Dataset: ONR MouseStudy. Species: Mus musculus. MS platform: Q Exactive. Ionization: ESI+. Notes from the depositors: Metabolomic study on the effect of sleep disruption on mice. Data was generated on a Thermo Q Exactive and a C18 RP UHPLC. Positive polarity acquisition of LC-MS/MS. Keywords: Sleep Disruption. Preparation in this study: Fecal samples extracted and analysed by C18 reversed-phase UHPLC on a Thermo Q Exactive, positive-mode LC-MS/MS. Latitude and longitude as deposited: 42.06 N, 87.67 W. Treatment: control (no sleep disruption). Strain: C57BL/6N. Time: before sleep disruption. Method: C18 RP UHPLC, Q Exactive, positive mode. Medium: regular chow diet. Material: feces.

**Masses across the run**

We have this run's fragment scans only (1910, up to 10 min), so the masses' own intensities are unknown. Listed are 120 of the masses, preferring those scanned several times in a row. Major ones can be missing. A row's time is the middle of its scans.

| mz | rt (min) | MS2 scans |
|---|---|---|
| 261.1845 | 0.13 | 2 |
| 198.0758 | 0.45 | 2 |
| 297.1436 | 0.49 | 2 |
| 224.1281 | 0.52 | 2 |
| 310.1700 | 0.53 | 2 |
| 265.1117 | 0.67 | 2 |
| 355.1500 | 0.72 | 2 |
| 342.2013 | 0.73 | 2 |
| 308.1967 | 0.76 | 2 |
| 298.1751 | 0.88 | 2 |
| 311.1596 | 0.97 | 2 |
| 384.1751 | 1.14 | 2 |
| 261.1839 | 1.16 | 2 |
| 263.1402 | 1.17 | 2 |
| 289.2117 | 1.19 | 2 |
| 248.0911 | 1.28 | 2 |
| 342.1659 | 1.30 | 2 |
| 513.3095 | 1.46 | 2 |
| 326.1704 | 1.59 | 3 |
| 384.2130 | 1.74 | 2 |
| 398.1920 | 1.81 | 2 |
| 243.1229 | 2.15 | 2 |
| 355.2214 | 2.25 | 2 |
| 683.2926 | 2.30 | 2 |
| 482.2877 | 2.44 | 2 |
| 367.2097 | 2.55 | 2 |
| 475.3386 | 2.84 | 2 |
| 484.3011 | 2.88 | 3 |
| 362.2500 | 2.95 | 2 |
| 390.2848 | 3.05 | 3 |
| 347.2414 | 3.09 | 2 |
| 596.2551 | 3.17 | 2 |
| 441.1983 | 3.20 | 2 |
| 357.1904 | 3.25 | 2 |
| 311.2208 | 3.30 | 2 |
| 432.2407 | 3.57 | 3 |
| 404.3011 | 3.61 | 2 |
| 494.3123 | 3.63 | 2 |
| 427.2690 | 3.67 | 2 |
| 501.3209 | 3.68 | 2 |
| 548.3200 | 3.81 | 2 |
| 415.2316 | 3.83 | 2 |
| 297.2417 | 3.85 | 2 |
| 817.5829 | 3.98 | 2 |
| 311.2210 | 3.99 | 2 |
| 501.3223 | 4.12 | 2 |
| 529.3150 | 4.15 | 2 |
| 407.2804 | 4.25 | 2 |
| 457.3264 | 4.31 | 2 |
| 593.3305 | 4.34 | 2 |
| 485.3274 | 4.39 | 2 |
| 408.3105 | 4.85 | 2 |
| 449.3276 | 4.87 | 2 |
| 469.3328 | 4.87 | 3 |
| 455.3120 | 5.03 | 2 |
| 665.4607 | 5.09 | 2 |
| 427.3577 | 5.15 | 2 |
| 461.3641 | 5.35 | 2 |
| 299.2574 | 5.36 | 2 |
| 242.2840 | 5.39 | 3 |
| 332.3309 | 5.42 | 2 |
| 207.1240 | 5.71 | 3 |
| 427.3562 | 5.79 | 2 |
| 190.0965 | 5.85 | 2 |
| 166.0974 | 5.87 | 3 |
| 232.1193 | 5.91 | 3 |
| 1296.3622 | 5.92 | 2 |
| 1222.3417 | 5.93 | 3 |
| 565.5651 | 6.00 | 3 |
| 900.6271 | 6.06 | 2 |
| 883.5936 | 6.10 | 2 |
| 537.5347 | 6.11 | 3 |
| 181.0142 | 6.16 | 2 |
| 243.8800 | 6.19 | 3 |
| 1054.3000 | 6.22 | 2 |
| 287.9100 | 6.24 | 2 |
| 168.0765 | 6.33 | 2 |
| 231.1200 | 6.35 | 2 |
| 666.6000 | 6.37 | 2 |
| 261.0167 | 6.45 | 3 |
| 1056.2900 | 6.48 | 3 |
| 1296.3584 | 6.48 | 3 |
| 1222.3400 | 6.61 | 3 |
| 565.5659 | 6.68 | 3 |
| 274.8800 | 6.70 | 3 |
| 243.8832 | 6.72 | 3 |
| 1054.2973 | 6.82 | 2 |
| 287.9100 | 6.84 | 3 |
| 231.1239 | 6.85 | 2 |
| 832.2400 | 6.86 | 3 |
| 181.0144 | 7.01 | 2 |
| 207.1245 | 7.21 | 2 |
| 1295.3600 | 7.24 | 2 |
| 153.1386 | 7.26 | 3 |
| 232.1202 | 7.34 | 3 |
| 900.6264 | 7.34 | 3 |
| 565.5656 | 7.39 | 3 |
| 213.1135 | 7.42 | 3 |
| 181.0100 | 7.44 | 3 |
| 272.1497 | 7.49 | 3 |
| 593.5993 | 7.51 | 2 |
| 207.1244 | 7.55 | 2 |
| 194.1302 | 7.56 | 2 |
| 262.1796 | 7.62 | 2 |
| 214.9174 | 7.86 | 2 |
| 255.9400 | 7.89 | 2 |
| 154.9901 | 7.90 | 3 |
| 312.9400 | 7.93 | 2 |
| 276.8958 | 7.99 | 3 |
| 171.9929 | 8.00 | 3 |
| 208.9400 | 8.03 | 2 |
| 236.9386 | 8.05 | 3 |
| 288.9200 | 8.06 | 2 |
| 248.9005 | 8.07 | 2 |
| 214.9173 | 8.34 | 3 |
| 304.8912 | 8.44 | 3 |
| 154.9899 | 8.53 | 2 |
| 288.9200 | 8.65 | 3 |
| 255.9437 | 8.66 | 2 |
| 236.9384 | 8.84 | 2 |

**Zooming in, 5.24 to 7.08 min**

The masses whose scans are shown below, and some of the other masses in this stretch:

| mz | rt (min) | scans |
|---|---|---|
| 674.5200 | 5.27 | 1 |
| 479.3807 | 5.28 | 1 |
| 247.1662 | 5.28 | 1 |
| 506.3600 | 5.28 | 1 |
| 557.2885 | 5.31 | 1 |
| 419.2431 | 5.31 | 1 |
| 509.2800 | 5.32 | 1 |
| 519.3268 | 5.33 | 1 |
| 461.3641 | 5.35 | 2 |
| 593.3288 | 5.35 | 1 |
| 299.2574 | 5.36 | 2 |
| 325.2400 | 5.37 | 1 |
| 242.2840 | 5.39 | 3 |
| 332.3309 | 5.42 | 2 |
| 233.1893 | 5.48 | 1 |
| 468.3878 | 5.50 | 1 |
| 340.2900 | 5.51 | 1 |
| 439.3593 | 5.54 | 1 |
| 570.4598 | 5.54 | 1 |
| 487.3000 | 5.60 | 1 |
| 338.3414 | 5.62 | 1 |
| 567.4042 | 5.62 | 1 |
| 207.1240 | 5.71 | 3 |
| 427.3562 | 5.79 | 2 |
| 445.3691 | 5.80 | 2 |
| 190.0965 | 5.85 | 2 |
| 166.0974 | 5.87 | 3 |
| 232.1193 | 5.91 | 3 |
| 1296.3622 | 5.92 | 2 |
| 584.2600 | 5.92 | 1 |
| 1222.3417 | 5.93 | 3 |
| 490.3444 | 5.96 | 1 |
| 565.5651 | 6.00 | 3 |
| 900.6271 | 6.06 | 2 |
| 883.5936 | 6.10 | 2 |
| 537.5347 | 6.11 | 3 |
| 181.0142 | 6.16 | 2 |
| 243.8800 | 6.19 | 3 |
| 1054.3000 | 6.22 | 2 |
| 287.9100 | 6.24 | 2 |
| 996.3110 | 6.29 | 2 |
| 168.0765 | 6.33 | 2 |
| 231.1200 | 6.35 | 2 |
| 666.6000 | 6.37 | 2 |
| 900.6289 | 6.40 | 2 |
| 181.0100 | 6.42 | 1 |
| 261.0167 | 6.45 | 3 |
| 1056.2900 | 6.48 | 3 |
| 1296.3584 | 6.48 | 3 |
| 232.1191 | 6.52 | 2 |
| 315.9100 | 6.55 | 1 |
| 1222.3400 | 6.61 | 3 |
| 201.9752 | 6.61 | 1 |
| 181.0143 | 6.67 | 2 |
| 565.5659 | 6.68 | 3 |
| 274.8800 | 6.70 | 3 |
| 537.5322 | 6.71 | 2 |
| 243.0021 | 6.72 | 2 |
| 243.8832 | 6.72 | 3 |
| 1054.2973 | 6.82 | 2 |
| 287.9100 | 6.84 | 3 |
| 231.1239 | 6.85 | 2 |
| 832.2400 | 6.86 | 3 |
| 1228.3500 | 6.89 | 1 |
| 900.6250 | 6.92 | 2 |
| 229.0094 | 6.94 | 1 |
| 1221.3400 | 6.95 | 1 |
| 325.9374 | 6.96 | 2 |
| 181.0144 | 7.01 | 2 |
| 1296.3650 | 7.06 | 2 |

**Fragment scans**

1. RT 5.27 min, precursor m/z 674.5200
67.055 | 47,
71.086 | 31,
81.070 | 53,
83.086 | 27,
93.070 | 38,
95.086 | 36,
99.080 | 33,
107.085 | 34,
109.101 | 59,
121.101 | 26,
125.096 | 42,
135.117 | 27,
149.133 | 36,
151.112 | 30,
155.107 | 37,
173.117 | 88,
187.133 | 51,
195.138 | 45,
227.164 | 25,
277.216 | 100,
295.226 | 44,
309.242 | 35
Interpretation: Ranked ion formulas (unconfirmed): C37H72NO9+ 0.37. By mass alone: 149.133 C11H17+, 135.117 C10H15+, 109.101 C8H13+, 107.085 C8H11+, 95.086 C7H11+, 93.070 C7H9+, 83.086 C6H11+, 81.070 C6H9+, 71.086 C5H11+, 67.055 C5H7+.

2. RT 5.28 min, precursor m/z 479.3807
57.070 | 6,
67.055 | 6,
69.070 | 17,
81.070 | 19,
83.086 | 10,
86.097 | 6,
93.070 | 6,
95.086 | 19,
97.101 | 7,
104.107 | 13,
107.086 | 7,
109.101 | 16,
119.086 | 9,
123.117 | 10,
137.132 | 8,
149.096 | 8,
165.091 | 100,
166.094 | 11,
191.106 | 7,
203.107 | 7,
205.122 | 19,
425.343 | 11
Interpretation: Ion formula probably C28H51N2O4+. This ion alone may not settle the call. Estimated probability 0.57.
Peak assignments:
- 205.122 C13H17O2+
- 203.107 C13H15O2+
- 191.106 C12H15O2+
- 165.091 C10H13O2+
- 149.096 C10H13O+
- 137.132 C10H17+
- 123.117 C9H15+
- 119.086 C9H11+
- 109.101 C8H13+
- 107.086 C8H11+
- 104.107 C5H14NO+
- 97.101 C7H13+
- 95.086 C7H11+
- 93.070 C7H9+
- 86.097 C5H12N+
- 83.086 C6H11+
- 81.070 C6H9+
- 69.070 C5H9+
- 67.055 C5H7+
- 57.070 C4H9+

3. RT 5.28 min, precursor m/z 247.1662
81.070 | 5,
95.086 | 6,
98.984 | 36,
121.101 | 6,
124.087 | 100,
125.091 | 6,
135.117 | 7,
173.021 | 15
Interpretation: Ion formula probably C12H19N6+. Estimated probability 0.81.
Peak assignments:
- 124.087 C6H10N3+
- 95.086 C7H11+
- 81.070 C6H9+

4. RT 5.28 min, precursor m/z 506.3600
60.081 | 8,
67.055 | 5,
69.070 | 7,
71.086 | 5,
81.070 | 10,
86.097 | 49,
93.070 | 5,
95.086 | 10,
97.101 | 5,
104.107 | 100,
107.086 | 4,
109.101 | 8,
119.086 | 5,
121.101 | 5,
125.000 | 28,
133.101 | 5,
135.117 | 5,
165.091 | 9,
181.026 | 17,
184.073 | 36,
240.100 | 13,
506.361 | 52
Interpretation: C26H53NO6P+; most likely C26H52NO6P as [M+H]+. No structure assigned. Estimated probability 0.90. Likely class: Glycerophospholipids.
Peak assignments:
- 506.361 C26H53NO6P+ (precursor)
- 240.100 C8H19NO5P+
- 184.073 C5H15NO4P+
- 181.026 C5H10O5P+
- 165.091 C10H13O2+
- 135.117 C10H15+
- 133.101 C10H13+
- 125.000 C2H6O4P+
- 119.086 C9H11+
- 109.101 C8H13+
- 107.086 C8H11+
- 104.107 C5H14NO+
- 97.101 C7H13+
- 95.086 C7H11+
- 93.070 C7H9+
- 86.097 C5H12N+
- 81.070 C6H9+
- 71.086 C5H11+
- 69.070 C5H9+
- 67.055 C5H7+
- 60.081 C3H10N+

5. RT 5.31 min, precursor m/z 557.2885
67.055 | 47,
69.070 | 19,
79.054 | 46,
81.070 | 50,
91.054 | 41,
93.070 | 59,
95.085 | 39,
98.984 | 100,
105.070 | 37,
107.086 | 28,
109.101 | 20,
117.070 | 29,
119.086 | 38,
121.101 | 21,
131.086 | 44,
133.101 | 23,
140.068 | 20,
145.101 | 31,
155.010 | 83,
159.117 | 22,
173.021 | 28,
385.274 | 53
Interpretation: A weak lead: LPG 22:6, C28H45O9P, [M+H]+. Estimated probability 0.63.
Peak assignments:
- 173.021 C3H10O6P+
- 159.117 C12H15+
- 155.010 C3H8O5P+
- 145.101 C11H13+
- 133.101 C10H13+
- 131.086 C10H11+
- 119.086 C9H11+
- 117.070 C9H9+
- 109.101 C8H13+
- 107.086 C8H11+
- 105.070 C8H9+
- 98.984 H4O4P+
- 95.085 C7H11+
- 93.070 C7H9+
- 91.054 C7H7+
- 81.070 C6H9+
- 79.054 C6H7+
- 69.070 C5H9+
- 67.055 C5H7+

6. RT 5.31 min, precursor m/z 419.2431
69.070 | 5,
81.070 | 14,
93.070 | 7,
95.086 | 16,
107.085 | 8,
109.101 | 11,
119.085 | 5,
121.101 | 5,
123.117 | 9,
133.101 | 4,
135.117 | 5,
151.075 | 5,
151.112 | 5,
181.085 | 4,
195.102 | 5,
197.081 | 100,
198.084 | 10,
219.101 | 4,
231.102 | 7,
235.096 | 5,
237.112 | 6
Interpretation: C24H35O6+; most likely C24H34O6 as [M+H]+. No structure assigned. Estimated probability 0.71. Likely class: Prenol lipids.
Peak assignments:
- 237.112 C13H17O4+
- 235.096 C13H15O4+
- 231.102 C14H15O3+
- 219.101 C13H15O3+
- 197.081 C10H13O4+
- 195.102 C11H15O3+
- 181.085 C10H13O3+
- 151.112 C10H15O+
- 151.075 C9H11O2+
- 135.117 C10H15+
- 133.101 C10H13+
- 123.117 C9H15+
- 119.085 C9H11+
- 109.101 C8H13+
- 107.085 C8H11+
- 95.086 C7H11+
- 93.070 C7H9+
- 81.070 C6H9+
- 69.070 C5H9+

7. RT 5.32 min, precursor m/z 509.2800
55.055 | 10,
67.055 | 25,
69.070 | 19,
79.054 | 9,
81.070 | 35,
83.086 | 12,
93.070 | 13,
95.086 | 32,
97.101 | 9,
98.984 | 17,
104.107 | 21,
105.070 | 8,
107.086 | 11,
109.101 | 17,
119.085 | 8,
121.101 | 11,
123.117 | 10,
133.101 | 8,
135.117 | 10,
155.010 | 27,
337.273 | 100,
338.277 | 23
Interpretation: By mass alone: 135.117 C10H15+, 133.101 C10H13+, 123.117 C9H15+, 119.085 C9H11+, 109.101 C8H13+, 107.086 C8H11+, 105.070 C8H9+, 104.107 C5H14NO+, 97.101 C7H13+, 95.086 C7H11+, 93.070 C7H9+, 83.086 C6H11+, 81.070 C6H9+, 79.054 C6H7+, 69.070 C5H9+, 67.055 C5H7+, 55.055 C4H7+.

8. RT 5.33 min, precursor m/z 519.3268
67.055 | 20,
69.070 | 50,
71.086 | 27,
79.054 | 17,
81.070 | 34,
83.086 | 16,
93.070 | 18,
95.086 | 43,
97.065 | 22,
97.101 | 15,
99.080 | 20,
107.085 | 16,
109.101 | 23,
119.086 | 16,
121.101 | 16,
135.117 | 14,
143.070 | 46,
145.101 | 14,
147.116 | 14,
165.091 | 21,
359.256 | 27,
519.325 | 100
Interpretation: Ion formula probably C25H52KO8+. This ion alone may not settle the call. Estimated probability 0.65.
Peak assignments:
- 519.325 C25H52KO8+ (precursor)
- 165.091 C10H13O2+
- 147.116 C11H15+
- 145.101 C11H13+
- 143.070 C7H11O3+
- 135.117 C10H15+
- 119.086 C9H11+
- 109.101 C8H13+
- 107.085 C8H11+
- 99.080 C6H11O+
- 97.101 C7H13+
- 97.065 C6H9O+
- 95.086 C7H11+
- 93.070 C7H9+
- 83.086 C6H11+
- 81.070 C6H9+
- 79.054 C6H7+
- 71.086 C5H11+
- 69.070 C5H9+
- 67.055 C5H7+

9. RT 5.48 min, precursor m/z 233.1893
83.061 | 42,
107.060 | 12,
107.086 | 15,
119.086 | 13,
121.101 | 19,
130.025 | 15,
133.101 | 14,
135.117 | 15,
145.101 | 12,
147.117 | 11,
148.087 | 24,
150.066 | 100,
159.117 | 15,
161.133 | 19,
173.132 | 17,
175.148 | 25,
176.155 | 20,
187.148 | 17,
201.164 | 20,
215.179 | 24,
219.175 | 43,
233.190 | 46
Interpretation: Composition C16H25O+; not identified further. Estimated probability 0.99.
Peak assignments:
- 233.190 C16H25O+ (precursor)
- 219.175 C15H23O+ (CH2 lost)
- 215.179 C16H23+ (H2O lost)
- 201.164 C15H21+ (CH4O lost)
- 187.148 C14H19+ (C2H6O lost)
- 175.148 C13H19+ (C3H6O lost)
- 173.132 C13H17+ (C3H8O lost)
- 161.133 C12H17+ (C4H8O lost)
- 159.117 C12H15+ (C4H10O lost)
- 147.117 C11H15+ (C5H10O lost)
- 145.101 C11H13+ (C5H12O lost)
- 135.117 C10H15+ (C6H10O lost)
- 133.101 C10H13+
- 119.086 C9H11+
- 107.086 C8H11+

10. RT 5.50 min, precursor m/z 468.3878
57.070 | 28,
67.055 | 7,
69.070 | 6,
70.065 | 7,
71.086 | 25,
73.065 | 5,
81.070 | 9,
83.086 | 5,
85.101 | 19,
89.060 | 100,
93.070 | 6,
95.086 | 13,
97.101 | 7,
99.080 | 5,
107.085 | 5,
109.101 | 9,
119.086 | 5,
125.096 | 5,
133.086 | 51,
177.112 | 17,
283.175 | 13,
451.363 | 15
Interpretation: [M+NH4]+ of C24H50O7; a weak lead is Hexaethylene glycol monododecyl ether, CCCCCCCCCCCCOCCOCCOCCOCCOCCOCCO or something close to it. Estimated probability 0.54. Likely class: Organooxygen compounds.
Peak assignments:
- 451.363 C24H51O7+ (NH3 lost)
- 283.175 C12H27O7+
- 125.096 C8H13O+
- 119.086 C9H11+
- 109.101 C8H13+
- 107.085 C8H11+
- 99.080 C6H11O+
- 97.101 C7H13+
- 95.086 C7H11+
- 93.070 C7H9+
- 85.101 C6H13+
- 83.086 C6H11+
- 81.070 C6H9+
- 73.065 C4H9O+
- 71.086 C5H11+
- 69.070 C5H9+
- 67.055 C5H7+
- 57.070 C4H9+

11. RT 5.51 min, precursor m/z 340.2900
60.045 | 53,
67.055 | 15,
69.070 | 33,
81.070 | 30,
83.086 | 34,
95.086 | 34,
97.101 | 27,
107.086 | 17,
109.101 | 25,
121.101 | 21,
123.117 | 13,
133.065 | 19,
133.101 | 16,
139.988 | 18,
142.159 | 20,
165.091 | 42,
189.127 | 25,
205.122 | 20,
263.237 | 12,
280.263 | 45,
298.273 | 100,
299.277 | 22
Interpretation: By mass alone: 133.101 C10H13+, 123.117 C9H15+, 109.101 C8H13+, 107.086 C8H11+, 97.101 C7H13+, 95.086 C7H11+, 83.086 C6H11+, 81.070 C6H9+, 69.070 C5H9+, 67.055 C5H7+, 60.045 C2H6NO+.

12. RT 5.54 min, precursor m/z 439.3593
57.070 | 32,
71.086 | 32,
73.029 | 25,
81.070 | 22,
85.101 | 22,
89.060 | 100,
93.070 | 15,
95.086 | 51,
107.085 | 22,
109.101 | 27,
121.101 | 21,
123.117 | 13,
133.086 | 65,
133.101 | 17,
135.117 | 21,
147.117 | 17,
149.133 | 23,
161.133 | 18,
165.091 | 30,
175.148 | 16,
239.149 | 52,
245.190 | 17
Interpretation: Composition C30H47O2+; not identified further. Estimated probability 0.96.
Peak assignments:
- 245.190 C17H25O+
- 175.148 C13H19+
- 165.091 C10H13O2+
- 161.133 C12H17+
- 149.133 C11H17+
- 147.117 C11H15+
- 135.117 C10H15+
- 133.101 C10H13+
- 123.117 C9H15+
- 109.101 C8H13+
- 107.085 C8H11+
- 95.086 C7H11+
- 93.070 C7H9+
- 85.101 C6H13+
- 81.070 C6H9+
- 73.029 C3H5O2+
- 71.086 C5H11+
- 57.070 C4H9+

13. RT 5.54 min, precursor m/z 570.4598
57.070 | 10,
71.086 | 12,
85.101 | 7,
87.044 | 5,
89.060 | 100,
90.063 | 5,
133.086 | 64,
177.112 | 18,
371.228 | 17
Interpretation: C29H64NO9+; most likely C29H60O9 as [M+NH4]+. No structure assigned. Estimated probability 0.94. Likely class: Organooxygen compounds.
Peak assignments:
- 371.228 C16H35O9+
- 177.112 C8H17O4+
- 133.086 C6H13O3+
- 89.060 C4H9O2+
- 87.044 C4H7O2+
- 85.101 C6H13+
- 71.086 C5H11+
- 57.070 C4H9+
Ranked candidates for C29H60O9 [M+NH4]+:
- CCCCCCCCCCCC(C)OCCOCCOCCOCCOCCOCCOCCOCCO: 26%
- CCCCCCCCCCCCCOCCOCCOCCOCCOCCOCCOCCOCCO: 14%
- CCCCCCCCCCC(CC)OCCOCCOCCOCCOCCOCCOCCOCCO (in silico): 4%
- CCCCCCC(CCCCCC)OCCOCCOCCOCCOCCOCCOCCOCCO (in silico): 3%
- none of these: 53%

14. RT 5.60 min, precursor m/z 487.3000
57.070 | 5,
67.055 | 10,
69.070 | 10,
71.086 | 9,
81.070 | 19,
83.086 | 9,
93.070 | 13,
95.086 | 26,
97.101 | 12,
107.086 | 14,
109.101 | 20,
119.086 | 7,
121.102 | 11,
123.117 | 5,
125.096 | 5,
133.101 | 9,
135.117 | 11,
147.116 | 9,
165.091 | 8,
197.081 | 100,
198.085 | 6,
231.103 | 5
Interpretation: Composition C29H43O6+; not identified further. Estimated probability 0.92.
Peak assignments:
- 231.103 C14H15O3+
- 197.081 C10H13O4+
- 165.091 C10H13O2+
- 147.116 C11H15+
- 135.117 C10H15+
- 133.101 C10H13+
- 125.096 C8H13O+
- 123.117 C9H15+
- 119.086 C9H11+
- 109.101 C8H13+
- 107.086 C8H11+
- 97.101 C7H13+
- 95.086 C7H11+
- 93.070 C7H9+
- 83.086 C6H11+
- 81.070 C6H9+
- 71.086 C5H11+
- 69.070 C5H9+
- 67.055 C5H7+
- 57.070 C4H9+

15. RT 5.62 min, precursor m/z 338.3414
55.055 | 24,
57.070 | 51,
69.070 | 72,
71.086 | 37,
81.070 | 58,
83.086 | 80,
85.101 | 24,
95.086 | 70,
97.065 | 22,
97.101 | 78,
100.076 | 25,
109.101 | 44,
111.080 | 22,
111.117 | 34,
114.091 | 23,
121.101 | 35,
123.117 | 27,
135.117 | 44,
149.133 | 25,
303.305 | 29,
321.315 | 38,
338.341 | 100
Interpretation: Composition C22H44NO+; not identified further. Estimated probability 1.00. Likely class: Fatty Acyls.
Peak assignments:
- 338.341 C22H44NO+ (precursor)
- 321.315 C22H41O+ (NH3 lost)
- 303.305 C22H39+ (H2O + NH3 lost)
- 149.133 C11H17+
- 135.117 C10H15+
- 123.117 C9H15+
- 114.091 C6H12NO+
- 111.117 C8H15+
- 111.080 C7H11O+
- 109.101 C8H13+
- 100.076 C5H10NO+
- 97.101 C7H13+
- 97.065 C6H9O+
- 95.086 C7H11+
- 85.101 C6H13+
- 83.086 C6H11+
- 81.070 C6H9+
- 71.086 C5H11+
- 69.070 C5H9+
- 57.070 C4H9+
- 55.055 C4H7+

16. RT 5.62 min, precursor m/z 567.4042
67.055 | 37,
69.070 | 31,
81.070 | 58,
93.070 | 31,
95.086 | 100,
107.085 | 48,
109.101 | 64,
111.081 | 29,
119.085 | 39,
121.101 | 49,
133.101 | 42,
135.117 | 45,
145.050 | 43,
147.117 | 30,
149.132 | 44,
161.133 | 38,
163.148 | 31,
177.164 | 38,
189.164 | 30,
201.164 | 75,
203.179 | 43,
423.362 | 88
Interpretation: Composition C36H55O5+; not identified further. Estimated probability 0.97. Likely class: Prenol lipids.
Peak assignments:
- 423.362 C30H47O+
- 203.179 C15H23+
- 201.164 C15H21+
- 189.164 C14H21+
- 177.164 C13H21+
- 163.148 C12H19+
- 161.133 C12H17+
- 149.132 C11H17+
- 147.117 C11H15+
- 145.050 C6H9O4+
- 135.117 C10H15+
- 133.101 C10H13+
- 119.085 C9H11+
- 111.081 C7H11O+
- 109.101 C8H13+
- 107.085 C8H11+
- 95.086 C7H11+
- 93.070 C7H9+
- 81.070 C6H9+
- 69.070 C5H9+
- 67.055 C5H7+

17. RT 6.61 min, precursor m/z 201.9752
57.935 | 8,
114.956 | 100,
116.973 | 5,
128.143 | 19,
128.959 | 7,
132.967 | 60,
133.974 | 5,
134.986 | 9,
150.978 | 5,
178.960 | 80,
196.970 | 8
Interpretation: Likely inorganic or metal-containing ion. Estimated probability 0.80.

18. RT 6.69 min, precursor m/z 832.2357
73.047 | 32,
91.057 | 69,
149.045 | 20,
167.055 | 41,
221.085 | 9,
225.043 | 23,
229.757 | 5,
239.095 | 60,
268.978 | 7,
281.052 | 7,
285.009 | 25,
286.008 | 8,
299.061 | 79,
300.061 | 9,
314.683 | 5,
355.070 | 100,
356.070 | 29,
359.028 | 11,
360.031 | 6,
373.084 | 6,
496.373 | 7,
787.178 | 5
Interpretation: Likely siloxane background ion. Estimated probability 0.95.

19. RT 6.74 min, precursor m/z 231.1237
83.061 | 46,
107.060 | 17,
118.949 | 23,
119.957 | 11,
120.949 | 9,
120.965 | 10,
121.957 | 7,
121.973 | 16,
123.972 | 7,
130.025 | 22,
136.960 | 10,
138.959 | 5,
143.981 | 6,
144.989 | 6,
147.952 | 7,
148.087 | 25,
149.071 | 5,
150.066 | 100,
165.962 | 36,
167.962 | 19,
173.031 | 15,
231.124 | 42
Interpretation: Ion formula probably C12H15N4O+. This spectrum alone may not be enough to confirm it. Estimated probability 0.74.
Peak assignments:
- 231.124 C12H15N4O+ (precursor)
- 150.066 C7H8N3O+ (C5H7N lost)
- 149.071 C8H9N2O+ (C4H6N2 lost)
- 148.087 C8H10N3+ (C4H5NO lost)
- 107.060 C6H7N2+
- 83.061 C4H7N2+

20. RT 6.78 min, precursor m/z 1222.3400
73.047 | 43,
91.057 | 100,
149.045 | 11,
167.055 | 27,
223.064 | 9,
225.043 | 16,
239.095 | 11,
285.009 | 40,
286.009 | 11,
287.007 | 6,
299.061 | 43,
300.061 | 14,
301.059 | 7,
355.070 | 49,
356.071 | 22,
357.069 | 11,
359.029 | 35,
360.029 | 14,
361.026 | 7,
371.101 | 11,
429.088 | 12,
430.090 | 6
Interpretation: Likely siloxane background ion. Estimated probability 0.95.

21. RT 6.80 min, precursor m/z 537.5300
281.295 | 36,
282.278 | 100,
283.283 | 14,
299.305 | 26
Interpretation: [M+H]+ of C34H68N2O2; a weak lead is N-[2-(hexadecanoylamino)ethyl]hexadecanamide, CCCCCCCCCCCCCCCC(=O)NCCNC(=O)CCCCCCCCCCCCCCC or something close to it. Estimated probability 0.68. Likely class: Fatty Acyls.
Peak assignments:
- 299.305 C18H39N2O+
- 282.278 C18H36NO+
- 281.295 C18H37N2+

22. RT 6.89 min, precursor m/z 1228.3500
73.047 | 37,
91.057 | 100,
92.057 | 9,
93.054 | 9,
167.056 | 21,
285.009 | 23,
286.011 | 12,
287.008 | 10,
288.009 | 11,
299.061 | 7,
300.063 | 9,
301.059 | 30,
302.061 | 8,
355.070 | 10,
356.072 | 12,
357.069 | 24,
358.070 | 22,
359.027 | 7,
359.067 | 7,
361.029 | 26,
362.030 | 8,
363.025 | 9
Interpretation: By mass alone: 93.054 C3H9O3+.

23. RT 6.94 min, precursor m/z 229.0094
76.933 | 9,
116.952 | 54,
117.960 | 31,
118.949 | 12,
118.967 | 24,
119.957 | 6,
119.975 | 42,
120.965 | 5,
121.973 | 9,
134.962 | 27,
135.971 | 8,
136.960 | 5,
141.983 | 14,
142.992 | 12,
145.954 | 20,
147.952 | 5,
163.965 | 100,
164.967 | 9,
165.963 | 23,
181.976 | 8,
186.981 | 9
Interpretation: Likely inorganic or metal-containing ion. Estimated probability 0.80.

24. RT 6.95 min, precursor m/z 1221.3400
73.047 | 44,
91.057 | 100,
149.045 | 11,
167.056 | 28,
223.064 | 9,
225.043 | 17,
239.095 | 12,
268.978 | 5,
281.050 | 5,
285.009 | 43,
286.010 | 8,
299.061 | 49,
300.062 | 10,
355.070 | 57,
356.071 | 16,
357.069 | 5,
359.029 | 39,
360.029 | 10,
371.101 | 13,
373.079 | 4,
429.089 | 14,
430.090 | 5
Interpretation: Likely siloxane background ion. Estimated probability 0.95.

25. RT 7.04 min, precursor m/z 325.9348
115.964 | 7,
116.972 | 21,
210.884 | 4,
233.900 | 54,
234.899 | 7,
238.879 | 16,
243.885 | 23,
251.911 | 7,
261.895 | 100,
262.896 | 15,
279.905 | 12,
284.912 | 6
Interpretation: Likely inorganic or metal-containing ion. Estimated probability 0.80.

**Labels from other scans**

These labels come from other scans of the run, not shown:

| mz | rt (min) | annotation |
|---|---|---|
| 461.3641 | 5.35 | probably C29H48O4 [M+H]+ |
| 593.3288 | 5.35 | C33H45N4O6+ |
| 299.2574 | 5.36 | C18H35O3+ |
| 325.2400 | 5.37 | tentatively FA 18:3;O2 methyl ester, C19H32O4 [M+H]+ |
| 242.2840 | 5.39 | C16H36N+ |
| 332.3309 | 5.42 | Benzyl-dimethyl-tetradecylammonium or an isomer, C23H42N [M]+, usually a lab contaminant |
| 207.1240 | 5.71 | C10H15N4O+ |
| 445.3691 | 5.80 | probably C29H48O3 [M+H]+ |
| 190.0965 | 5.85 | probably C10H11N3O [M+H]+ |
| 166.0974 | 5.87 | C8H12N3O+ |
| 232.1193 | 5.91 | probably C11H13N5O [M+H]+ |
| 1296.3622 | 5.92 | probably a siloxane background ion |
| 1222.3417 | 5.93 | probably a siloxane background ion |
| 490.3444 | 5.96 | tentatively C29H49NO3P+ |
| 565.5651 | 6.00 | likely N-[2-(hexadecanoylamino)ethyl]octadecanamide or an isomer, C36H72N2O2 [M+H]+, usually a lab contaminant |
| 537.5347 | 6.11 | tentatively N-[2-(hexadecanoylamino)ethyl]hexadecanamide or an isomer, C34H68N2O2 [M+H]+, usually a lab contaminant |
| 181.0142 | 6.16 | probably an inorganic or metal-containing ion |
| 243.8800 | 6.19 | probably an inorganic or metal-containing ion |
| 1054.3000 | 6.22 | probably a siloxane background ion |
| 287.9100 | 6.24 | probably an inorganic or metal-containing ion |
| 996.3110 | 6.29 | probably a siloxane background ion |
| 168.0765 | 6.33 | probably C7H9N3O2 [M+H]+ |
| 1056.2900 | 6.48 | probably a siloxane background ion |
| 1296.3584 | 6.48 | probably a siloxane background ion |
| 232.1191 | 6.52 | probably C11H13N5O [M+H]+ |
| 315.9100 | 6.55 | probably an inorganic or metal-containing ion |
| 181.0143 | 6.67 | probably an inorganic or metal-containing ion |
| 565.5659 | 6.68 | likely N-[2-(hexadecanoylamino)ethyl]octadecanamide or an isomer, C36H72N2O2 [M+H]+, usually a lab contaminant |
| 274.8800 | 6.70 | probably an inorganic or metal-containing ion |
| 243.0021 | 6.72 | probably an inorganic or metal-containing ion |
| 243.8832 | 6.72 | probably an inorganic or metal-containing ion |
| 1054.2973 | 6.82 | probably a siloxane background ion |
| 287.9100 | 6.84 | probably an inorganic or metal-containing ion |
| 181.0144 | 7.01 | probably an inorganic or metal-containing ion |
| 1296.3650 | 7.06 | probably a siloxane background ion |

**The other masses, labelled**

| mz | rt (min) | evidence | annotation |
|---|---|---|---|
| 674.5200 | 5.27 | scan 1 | no label |
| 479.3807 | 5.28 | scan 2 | tentatively C28H51N2O4+ |
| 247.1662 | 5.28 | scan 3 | tentatively C12H19N6+ |
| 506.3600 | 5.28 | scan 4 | probably C26H52NO6P [M+H]+ |
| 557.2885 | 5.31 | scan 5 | tentatively LPG 22:6, C28H45O9P [M+H]+ |
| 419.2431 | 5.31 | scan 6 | probably C24H34O6 [M+H]+ |
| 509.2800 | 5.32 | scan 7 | no label |
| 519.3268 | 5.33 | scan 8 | tentatively C25H52KO8+ |
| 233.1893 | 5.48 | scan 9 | C16H25O+ |
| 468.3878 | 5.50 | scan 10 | tentatively Hexaethylene glycol monododecyl ether or an isomer, C24H50O7 [M+NH4]+, usually a lab contaminant |
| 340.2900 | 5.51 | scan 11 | no label |
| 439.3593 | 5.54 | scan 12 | C30H47O2+ |
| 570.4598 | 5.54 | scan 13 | probably C29H60O9 [M+NH4]+ |
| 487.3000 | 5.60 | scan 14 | C29H43O6+ |
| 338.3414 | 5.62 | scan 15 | C22H44NO+ |
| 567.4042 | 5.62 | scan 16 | C36H55O5+ |
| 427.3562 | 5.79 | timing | probably [M+H-H2O]+ of the molecule that gives 445.3691 (C29H48O3) |
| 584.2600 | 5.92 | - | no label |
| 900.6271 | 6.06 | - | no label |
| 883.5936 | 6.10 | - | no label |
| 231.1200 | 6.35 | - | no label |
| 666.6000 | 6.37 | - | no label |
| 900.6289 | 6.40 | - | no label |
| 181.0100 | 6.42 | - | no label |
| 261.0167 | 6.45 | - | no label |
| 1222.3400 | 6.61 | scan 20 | probably a siloxane background ion |
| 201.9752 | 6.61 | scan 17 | probably an inorganic or metal-containing ion |
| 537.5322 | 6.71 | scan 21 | tentatively N-[2-(hexadecanoylamino)ethyl]hexadecanamide or an isomer, C34H68N2O2 [M+H]+, usually a lab contaminant |
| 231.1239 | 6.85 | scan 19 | tentatively C12H15N4O+ |
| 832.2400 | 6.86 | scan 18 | probably a siloxane background ion |
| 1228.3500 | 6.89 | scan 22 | no label |
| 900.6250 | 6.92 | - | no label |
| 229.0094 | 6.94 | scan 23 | probably an inorganic or metal-containing ion |
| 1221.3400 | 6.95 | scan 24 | probably a siloxane background ion |
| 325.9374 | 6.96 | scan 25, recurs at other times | probably an inorganic or metal-containing ion (perhaps background, or a peak's tail) |

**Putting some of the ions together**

- At 5.80 min, 2 masses probably come from one molecule, C29H48O3: 445.3691 [M+H]+ and 427.3562 [M+H-H2O]+.